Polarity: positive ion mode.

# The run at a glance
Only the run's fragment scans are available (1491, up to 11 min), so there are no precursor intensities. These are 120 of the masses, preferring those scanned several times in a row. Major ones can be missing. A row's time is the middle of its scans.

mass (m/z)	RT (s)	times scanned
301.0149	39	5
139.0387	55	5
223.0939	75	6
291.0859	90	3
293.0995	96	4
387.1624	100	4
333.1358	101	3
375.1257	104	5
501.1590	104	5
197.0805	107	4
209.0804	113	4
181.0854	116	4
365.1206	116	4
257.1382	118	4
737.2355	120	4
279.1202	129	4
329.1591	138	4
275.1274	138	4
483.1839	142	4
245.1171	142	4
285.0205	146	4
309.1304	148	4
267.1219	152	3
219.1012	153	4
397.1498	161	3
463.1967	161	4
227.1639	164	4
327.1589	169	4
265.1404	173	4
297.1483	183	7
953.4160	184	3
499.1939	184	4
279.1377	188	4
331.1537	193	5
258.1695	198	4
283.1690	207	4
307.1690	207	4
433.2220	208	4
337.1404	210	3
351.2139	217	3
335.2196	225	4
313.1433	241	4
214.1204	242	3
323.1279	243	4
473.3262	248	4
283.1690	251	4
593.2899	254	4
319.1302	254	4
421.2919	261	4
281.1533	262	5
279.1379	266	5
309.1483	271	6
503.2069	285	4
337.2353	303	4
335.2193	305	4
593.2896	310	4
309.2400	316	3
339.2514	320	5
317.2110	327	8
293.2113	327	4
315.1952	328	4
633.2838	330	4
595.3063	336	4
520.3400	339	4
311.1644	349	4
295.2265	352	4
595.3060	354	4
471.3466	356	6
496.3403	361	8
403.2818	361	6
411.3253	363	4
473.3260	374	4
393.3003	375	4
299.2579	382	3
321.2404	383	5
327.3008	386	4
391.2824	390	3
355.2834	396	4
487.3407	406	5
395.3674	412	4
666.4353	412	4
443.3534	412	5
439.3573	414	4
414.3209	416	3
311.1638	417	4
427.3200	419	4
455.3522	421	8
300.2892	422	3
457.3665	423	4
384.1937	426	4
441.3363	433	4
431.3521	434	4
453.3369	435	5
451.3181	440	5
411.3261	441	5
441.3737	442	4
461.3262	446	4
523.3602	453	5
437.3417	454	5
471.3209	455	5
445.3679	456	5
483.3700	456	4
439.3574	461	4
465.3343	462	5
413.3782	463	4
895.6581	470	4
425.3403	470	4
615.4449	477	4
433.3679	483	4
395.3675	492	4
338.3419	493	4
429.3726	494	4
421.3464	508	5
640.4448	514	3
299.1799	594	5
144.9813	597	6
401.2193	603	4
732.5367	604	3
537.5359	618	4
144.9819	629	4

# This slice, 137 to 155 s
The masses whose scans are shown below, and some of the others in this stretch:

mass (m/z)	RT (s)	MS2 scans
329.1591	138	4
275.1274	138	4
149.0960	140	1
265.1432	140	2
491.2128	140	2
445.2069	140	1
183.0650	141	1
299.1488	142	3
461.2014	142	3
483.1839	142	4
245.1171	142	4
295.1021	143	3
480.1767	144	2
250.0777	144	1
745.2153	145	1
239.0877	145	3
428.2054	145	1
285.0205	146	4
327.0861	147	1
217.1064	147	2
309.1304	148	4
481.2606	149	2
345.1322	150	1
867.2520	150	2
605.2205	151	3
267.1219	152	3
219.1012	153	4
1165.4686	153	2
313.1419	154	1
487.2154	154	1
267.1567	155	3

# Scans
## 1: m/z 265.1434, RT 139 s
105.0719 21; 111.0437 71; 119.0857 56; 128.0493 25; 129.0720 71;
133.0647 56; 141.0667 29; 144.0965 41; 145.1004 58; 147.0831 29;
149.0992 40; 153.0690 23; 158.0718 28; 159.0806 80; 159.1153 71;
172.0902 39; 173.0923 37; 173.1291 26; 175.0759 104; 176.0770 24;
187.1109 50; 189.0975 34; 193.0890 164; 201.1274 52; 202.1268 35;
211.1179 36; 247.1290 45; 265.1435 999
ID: The ion is C15H21O4+.

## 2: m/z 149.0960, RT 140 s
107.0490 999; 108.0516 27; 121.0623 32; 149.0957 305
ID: The ion is C10H13O+.
Peak assignments:
- 107.0490 C7H7O+ loss of C3H6
- 149.0957 C10H13O+ (precursor)

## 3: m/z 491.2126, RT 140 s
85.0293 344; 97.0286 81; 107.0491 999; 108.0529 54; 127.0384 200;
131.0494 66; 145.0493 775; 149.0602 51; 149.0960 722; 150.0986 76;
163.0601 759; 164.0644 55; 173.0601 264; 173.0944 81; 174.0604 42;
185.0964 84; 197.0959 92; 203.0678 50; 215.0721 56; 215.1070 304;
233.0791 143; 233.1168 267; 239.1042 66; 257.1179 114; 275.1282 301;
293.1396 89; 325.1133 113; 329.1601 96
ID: Likely formula C22H34O12 ([M+H]+, ion C22H35O12+).
Peak assignments:
- 97.0286 C5H5O2+
- 107.0491 C7H7O+
- 127.0384 C6H7O3+
- 131.0494 C9H7O+
- 145.0493 C6H9O4+
- 149.0602 C9H9O2+
- 149.0960 C10H13O+
- 163.0601 C6H11O5+
- 173.0601 C11H9O2+
- 185.0964 C13H13O+
- 197.0959 C14H13O+
- 215.1070 C14H15O2+
- 233.1168 C14H17O3+
- 257.1179 C16H17O3+
- 325.1133 C12H21O10+
- 329.1601 C16H25O7+
Ranked candidates for C22H34O12 [M+H]+:
- CC(CCc1ccc(O)cc1)OC1OC(COC2OC(CO)C(O)C(O)C2O)C(O)C(O)C1O (in silico) (0.12)
- something else (0.88)

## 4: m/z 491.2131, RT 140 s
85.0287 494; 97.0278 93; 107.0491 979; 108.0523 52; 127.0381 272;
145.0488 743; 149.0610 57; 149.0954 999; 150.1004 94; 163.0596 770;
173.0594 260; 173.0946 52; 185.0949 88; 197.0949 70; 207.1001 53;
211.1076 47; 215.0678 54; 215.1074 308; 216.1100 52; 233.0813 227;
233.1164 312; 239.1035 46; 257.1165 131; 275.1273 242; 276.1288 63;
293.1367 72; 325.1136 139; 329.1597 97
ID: Likely formula C22H34O12 ([M+H]+, ion C22H35O12+).
Peak assignments:
- 85.0287 C4H5O2+
- 97.0278 C5H5O2+
- 107.0491 C7H7O+
- 127.0381 C6H7O3+
- 145.0488 C6H9O4+
- 149.0954 C10H13O+
- 163.0596 C6H11O5+
- 173.0594 C11H9O2+
- 185.0949 C13H13O+
- 197.0949 C14H13O+
- 233.0813 C13H13O4+
- 233.1164 C14H17O3+
- 257.1165 C16H17O3+
- 293.1367 C16H21O5+
- 325.1136 C12H21O10+
- 329.1597 C16H25O7+
Ranked candidates for C22H34O12 [M+H]+:
- CC(CCc1ccc(O)cc1)OC1OC(COC2OC(CO)C(O)C(O)C2O)C(O)C(O)C1O (in silico) (0.12)
- something else (0.88)

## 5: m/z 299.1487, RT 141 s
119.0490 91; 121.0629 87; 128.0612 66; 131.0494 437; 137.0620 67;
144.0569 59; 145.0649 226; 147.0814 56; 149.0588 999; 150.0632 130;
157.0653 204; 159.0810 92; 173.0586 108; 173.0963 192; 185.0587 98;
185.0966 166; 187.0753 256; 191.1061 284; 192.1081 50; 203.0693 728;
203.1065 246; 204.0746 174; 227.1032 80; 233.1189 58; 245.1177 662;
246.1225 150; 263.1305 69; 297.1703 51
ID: Likely formula C15H22O6 ([M+H]+, ion C15H23O6+).
Peak assignments:
- 119.0490 C8H7O+
- 131.0494 C9H7O+
- 145.0649 C10H9O+
- 149.0588 C9H9O2+
- 157.0653 C11H9O+
- 159.0810 C11H11O+
- 173.0963 C12H13O+
- 185.0587 C12H9O2+
- 185.0966 C13H13O+
- 187.0753 C12H11O2+
- 191.1061 C12H15O2+
- 203.0693 C12H11O3+
- 203.1065 C13H15O2+
- 245.1177 C15H17O3+ loss of 3 H2O

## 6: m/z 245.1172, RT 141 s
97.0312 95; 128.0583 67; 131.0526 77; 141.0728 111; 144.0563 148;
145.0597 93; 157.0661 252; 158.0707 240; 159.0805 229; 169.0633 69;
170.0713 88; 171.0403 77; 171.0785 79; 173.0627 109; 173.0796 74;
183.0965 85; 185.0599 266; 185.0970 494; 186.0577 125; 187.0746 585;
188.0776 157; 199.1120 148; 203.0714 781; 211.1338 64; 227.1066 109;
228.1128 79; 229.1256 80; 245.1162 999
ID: The ion is C15H17O3+. A better scan would help confirm this.

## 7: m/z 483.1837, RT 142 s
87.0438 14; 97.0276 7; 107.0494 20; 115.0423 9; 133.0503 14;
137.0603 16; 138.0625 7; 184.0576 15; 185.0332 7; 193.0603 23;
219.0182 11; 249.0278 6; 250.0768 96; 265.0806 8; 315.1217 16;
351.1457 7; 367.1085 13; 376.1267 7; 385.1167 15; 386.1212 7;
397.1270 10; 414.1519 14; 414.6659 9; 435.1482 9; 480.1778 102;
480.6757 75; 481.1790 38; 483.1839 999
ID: The ion is C21H32NaO11+. This ion alone may not settle the call.

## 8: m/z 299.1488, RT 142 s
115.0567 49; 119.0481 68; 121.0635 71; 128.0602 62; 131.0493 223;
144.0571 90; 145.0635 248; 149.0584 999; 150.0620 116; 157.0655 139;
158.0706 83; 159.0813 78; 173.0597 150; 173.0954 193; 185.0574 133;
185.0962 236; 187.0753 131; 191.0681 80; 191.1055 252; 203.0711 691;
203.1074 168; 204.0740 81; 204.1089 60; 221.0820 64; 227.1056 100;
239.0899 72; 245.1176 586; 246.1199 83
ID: Mass differences fit 3 H2O to 245.1176. Small ions: 158.0706 C9H8N3+.

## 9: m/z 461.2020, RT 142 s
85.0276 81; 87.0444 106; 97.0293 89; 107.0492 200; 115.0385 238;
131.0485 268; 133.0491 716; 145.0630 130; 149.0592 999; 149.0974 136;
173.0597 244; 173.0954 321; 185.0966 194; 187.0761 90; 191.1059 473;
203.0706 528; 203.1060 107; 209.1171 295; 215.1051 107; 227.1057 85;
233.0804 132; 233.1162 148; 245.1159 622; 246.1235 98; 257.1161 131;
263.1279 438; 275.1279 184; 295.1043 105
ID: [M+H]+ of C21H32O11; probably CC(CCc1ccc(O)cc1)OC1OC(COC2OCC(O)(CO)C2O)C(O)C(O)C1O or a near isomer.
Peak assignments:
- 85.0276 C4H5O2+
- 87.0444 C4H7O2+
- 107.0492 C7H7O+
- 115.0385 C5H7O3+
- 131.0485 C9H7O+
- 133.0491 C5H9O4+
- 149.0592 C9H9O2+
- 173.0597 C11H9O2+
- 173.0954 C12H13O+
- 185.0966 C13H13O+
- 191.1059 C12H15O2+
- 203.0706 C12H11O3+
- 203.1060 C13H15O2+
- 209.1171 C12H17O3+
- 227.1057 C15H15O2+
- 233.0804 C13H13O4+
- 233.1162 C14H17O3+
- 245.1159 C15H17O3+
- 263.1279 C15H19O4+
Ranked candidates for C21H32O11 [M+H]+:
- CC(CCc1ccc(O)cc1)OC1OC(COC2OCC(O)(CO)C2O)C(O)C(O)C1O (0.10)
- something else (0.90)

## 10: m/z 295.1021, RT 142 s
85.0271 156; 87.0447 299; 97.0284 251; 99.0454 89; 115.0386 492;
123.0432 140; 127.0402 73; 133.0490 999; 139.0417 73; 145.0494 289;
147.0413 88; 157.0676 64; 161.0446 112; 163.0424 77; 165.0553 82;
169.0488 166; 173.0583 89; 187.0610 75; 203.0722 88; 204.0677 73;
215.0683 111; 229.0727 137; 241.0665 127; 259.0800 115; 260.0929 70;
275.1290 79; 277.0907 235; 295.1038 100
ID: The ion is C11H19O9+.
Peak assignments:
- 87.0447 C4H7O2+
- 97.0284 C5H5O2+
- 115.0386 C5H7O3+
- 123.0432 C7H7O2+
- 133.0490 C5H9O4+
- 145.0494 C6H9O4+
- 161.0446 C6H9O5+
- 165.0553 C9H9O3+
- 169.0488 C8H9O4+
- 259.0800 C11H15O7+ loss of 2 H2O
- 277.0907 C11H17O8+ loss of H2O
- 295.1038 C11H19O9+ (precursor)

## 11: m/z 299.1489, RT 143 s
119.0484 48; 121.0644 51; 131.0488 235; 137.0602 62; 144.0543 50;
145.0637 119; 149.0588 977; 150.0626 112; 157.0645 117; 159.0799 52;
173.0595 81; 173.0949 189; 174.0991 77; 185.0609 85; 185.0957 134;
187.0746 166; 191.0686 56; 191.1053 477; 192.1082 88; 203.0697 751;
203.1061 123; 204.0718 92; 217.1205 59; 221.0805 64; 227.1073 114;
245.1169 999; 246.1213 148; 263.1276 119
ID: Likely formula C15H22O6 ([M+H]+, ion C15H23O6+).
Peak assignments:
- 119.0484 C8H7O+
- 121.0644 C8H9O+
- 131.0488 C9H7O+
- 137.0602 C8H9O2+
- 145.0637 C10H9O+
- 149.0588 C9H9O2+
- 157.0645 C11H9O+
- 159.0799 C11H11O+
- 173.0949 C12H13O+
- 185.0957 C13H13O+
- 187.0746 C12H11O2+
- 203.0697 C12H11O3+
- 203.1061 C13H15O2+
- 221.0805 C12H13O4+
- 227.1073 C15H15O2+
- 245.1169 C15H17O3+ loss of 3 H2O
- 263.1276 C15H19O4+ loss of 2 H2O

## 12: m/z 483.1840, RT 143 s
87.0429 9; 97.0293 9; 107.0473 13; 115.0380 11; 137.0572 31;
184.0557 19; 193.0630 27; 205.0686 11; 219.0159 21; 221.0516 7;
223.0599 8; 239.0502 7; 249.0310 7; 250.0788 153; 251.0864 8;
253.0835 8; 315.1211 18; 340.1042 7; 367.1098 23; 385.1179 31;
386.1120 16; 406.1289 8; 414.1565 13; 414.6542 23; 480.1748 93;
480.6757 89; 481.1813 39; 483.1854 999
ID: Elutes with scan 9, and together they fit one molecule, C21H32O11, as [M+H]+ there and [M+Na]+ here. That would make the ion C21H32NaO11+.

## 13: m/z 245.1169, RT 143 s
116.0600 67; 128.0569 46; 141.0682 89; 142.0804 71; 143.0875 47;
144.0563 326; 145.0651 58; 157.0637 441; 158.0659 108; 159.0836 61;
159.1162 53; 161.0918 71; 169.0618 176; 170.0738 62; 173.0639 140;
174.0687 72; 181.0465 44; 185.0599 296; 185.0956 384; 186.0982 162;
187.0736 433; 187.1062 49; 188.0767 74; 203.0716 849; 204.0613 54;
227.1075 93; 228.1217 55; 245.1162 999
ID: The ion is C15H17O3+. A better scan would help confirm this.

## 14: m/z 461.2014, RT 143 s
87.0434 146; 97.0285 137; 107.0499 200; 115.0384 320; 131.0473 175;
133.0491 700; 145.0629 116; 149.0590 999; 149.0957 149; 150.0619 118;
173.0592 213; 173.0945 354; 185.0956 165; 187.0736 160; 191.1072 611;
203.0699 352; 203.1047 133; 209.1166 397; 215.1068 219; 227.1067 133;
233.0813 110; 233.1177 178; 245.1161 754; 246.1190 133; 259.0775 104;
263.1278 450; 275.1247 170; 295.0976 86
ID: [M+H]+ of C21H32O11; probably CC(CCc1ccc(O)cc1)OC1OC(COC2OCC(O)(CO)C2O)C(O)C(O)C1O or a near isomer.
Peak assignments:
- 87.0434 C4H7O2+
- 97.0285 C5H5O2+
- 107.0499 C7H7O+
- 115.0384 C5H7O3+
- 133.0491 C5H9O4+
- 149.0590 C9H9O2+
- 149.0957 C10H13O+
- 173.0592 C11H9O2+
- 185.0956 C13H13O+
- 191.1072 C12H15O2+
- 203.0699 C12H11O3+
- 209.1166 C12H17O3+
- 215.1068 C14H15O2+
- 227.1067 C15H15O2+
- 233.0813 C13H13O4+
- 233.1177 C14H17O3+
- 245.1161 C15H17O3+
- 263.1278 C15H19O4+
Ranked candidates for C21H32O11 [M+H]+:
- CC(CCc1ccc(O)cc1)OC1OC(COC2OCC(O)(CO)C2O)C(O)C(O)C1O (0.10)
- something else (0.90)

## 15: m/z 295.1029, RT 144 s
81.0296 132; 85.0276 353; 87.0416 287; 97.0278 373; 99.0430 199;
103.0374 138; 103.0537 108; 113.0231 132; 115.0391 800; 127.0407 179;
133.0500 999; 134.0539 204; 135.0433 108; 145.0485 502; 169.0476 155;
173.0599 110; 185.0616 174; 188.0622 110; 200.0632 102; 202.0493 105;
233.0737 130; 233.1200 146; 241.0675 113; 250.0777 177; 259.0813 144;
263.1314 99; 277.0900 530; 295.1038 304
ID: The ion is C11H19O9+.
Peak assignments:
- 85.0276 C4H5O2+
- 97.0278 C5H5O2+
- 99.0430 C5H7O2+
- 103.0537 C8H7+
- 113.0231 C5H5O3+
- 115.0391 C5H7O3+
- 133.0500 C5H9O4+
- 135.0433 C8H7O2+
- 145.0485 C6H9O4+
- 259.0813 C11H15O7+ loss of 2 H2O
- 277.0900 C11H17O8+ loss of H2O
- 295.1038 C11H19O9+ (precursor)

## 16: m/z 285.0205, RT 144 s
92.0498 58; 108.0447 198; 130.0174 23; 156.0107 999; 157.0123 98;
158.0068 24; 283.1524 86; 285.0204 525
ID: [M+H]+ of C10H9ClN4O2S: Sulfachloropyridazine, Nc1ccc(S(=O)(=O)Nc2ccc(Cl)nn2)cc1. Class: Benzene and substituted derivatives.
Peak assignments:
- 92.0498 C6H6N+ from *c1ccc(N)cc1
- 108.0447 C6H6NO+
- 156.0107 C6H6NO2S+ from *S(=O)(=O)c1ccc(N)cc1
- 285.0204 C10H10ClN4O2S+ (precursor)
Ranked candidates for C10H9ClN4O2S [M+H]+:
- Sulfachloropyridazine, Nc1ccc(S(=O)(=O)Nc2ccc(Cl)nn2)cc1 (0.90)
- Sulfaclozine, Nc1ccc(S(=O)(=O)Nc2cncc(Cl)n2)cc1 (0.04)
- something else (0.06)

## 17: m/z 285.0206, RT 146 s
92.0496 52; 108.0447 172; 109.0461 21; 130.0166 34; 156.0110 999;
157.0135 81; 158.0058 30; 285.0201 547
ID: [M+H]+ of C10H9ClN4O2S: Sulfachloropyridazine, Nc1ccc(S(=O)(=O)Nc2ccc(Cl)nn2)cc1.
Peak assignments:
- 92.0496 C6H6N+ from *c1ccc(N)cc1
- 108.0447 C6H6NO+
- 156.0110 C6H6NO2S+ from *S(=O)(=O)c1ccc(N)cc1
- 285.0201 C10H10ClN4O2S+ (precursor)
Ranked candidates for C10H9ClN4O2S [M+H]+:
- Sulfachloropyridazine, Nc1ccc(S(=O)(=O)Nc2ccc(Cl)nn2)cc1 (0.91)
- Sulfaclozine, Nc1ccc(S(=O)(=O)Nc2cncc(Cl)n2)cc1 (0.04)
- something else (0.05)

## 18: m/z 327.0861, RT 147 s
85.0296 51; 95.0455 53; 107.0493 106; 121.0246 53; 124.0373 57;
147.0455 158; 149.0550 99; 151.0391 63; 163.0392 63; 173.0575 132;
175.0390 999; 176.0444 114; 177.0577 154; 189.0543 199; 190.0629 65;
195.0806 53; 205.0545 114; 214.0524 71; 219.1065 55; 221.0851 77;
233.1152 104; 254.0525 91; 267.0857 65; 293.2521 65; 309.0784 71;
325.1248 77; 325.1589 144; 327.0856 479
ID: The ion is C18H15O6+.
Peak assignments:
- 107.0493 C7H7O+
- 151.0391 C8H7O3+
- 163.0392 C9H7O3+
- 175.0390 C10H7O3+
- 189.0543 C11H9O3+
- 195.0806 C14H11O+
- 327.0856 C18H15O6+ (precursor)

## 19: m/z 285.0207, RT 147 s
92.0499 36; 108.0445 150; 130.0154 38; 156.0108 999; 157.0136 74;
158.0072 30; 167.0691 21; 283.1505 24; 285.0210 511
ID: [M+H]+ of C10H9ClN4O2S: Sulfachloropyridazine, Nc1ccc(S(=O)(=O)Nc2ccc(Cl)nn2)cc1.
Peak assignments:
- 108.0445 C6H6NO+
- 156.0108 C6H6NO2S+ from *S(=O)(=O)c1ccc(N)cc1
- 285.0210 C10H10ClN4O2S+ (precursor)
Ranked candidates for C10H9ClN4O2S [M+H]+:
- Sulfachloropyridazine, Nc1ccc(S(=O)(=O)Nc2ccc(Cl)nn2)cc1 (0.91)
- Sulfaclozine, Nc1ccc(S(=O)(=O)Nc2cncc(Cl)n2)cc1 (0.04)
- something else (0.05)

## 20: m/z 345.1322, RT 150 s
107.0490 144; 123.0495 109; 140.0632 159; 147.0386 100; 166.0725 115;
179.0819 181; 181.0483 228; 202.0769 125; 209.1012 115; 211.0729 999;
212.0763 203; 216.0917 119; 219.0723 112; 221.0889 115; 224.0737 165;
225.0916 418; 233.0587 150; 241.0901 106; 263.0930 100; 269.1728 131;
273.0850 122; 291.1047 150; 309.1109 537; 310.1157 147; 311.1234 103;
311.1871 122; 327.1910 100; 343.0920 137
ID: Tentative composition C19H21O6+. A better scan would help confirm this. Much of the strong signal is not assigned to this ion.

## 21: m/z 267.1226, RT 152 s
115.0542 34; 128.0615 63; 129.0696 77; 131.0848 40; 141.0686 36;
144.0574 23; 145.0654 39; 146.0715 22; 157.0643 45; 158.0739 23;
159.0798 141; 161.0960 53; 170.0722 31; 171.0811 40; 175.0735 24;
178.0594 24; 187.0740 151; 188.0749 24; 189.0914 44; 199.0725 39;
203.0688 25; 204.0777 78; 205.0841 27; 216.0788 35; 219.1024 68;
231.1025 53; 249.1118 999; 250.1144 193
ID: Likely formula C14H18O5 ([M+H]+, ion C14H19O5+).
Peak assignments:
- 129.0696 C10H9+
- 131.0848 C10H11+
- 157.0643 C11H9O+
- 159.0798 C11H11O+
- 161.0960 C11H13O+
- 171.0811 C12H11O+
- 189.0914 C12H13O2+ loss of C2H6O3
- 249.1118 C14H17O4+ loss of H2O

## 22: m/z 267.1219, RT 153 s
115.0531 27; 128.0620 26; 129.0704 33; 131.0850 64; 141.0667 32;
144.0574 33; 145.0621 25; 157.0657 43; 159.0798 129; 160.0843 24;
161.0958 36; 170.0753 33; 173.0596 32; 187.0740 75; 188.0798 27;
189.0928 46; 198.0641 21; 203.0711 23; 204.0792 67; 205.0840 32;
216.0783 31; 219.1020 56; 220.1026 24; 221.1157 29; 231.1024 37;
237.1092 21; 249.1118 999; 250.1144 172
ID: Likely formula C14H18O5 ([M+H]+, ion C14H19O5+).
Peak assignments:
- 131.0850 C10H11+
- 159.0798 C11H11O+
- 219.1020 C13H15O3+ loss of CH4O2
- 249.1118 C14H17O4+ loss of H2O

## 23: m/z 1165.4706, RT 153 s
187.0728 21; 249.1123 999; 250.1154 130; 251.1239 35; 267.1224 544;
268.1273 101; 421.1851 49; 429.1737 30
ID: The ion is C56H77O26+.
Peak assignments:
- 249.1123 C14H17O4+
- 267.1224 C14H19O5+
- 421.1851 C22H29O8+

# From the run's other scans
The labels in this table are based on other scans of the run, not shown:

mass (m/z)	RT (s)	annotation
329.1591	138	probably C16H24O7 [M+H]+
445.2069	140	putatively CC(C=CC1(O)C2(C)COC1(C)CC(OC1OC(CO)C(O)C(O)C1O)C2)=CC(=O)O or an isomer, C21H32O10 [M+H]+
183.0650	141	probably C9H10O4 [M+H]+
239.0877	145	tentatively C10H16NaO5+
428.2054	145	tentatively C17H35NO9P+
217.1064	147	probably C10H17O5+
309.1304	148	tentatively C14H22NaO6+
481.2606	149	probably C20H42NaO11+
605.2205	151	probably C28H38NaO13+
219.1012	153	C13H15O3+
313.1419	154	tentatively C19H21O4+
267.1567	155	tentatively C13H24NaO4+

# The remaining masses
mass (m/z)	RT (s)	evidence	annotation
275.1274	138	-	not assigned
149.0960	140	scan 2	C10H13O+
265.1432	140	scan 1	probably C15H21O4+
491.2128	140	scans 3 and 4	probably C22H34O12 [M+H]+
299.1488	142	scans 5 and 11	probably C15H22O6 [M+H]+
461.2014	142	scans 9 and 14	likely CC(CCc1ccc(O)cc1)OC1OC(COC2OCC(O)(CO)C2O)C(O)C(O)C1O or an isomer, C21H32O11 [M+H]+
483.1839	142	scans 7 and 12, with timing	probably [M+Na]+ of the molecule that gives 461.2014 (C21H32O11)
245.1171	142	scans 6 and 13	probably C15H17O3+
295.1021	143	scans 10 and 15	C11H19O9+
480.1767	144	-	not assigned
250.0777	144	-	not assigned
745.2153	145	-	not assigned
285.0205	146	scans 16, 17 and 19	Sulfachloropyridazine, C10H9ClN4O2S [M+H]+, often an added standard
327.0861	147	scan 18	C18H15O6+
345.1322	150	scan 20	tentatively C19H21O6+ (the spectrum may be mixed)
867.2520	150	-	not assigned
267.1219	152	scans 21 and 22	probably C14H18O5 [M+H]+
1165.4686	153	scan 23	C56H77O26+
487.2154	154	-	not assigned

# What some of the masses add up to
- At 142 s, 2 masses probably come from one molecule, likely CC(CCc1ccc(O)cc1)OC1OC(COC2OCC(O)(CO)C2O)C(O)C(O)C1O or an isomer (C21H32O11): 461.2014 [M+H]+ and 483.1839 [M+Na]+.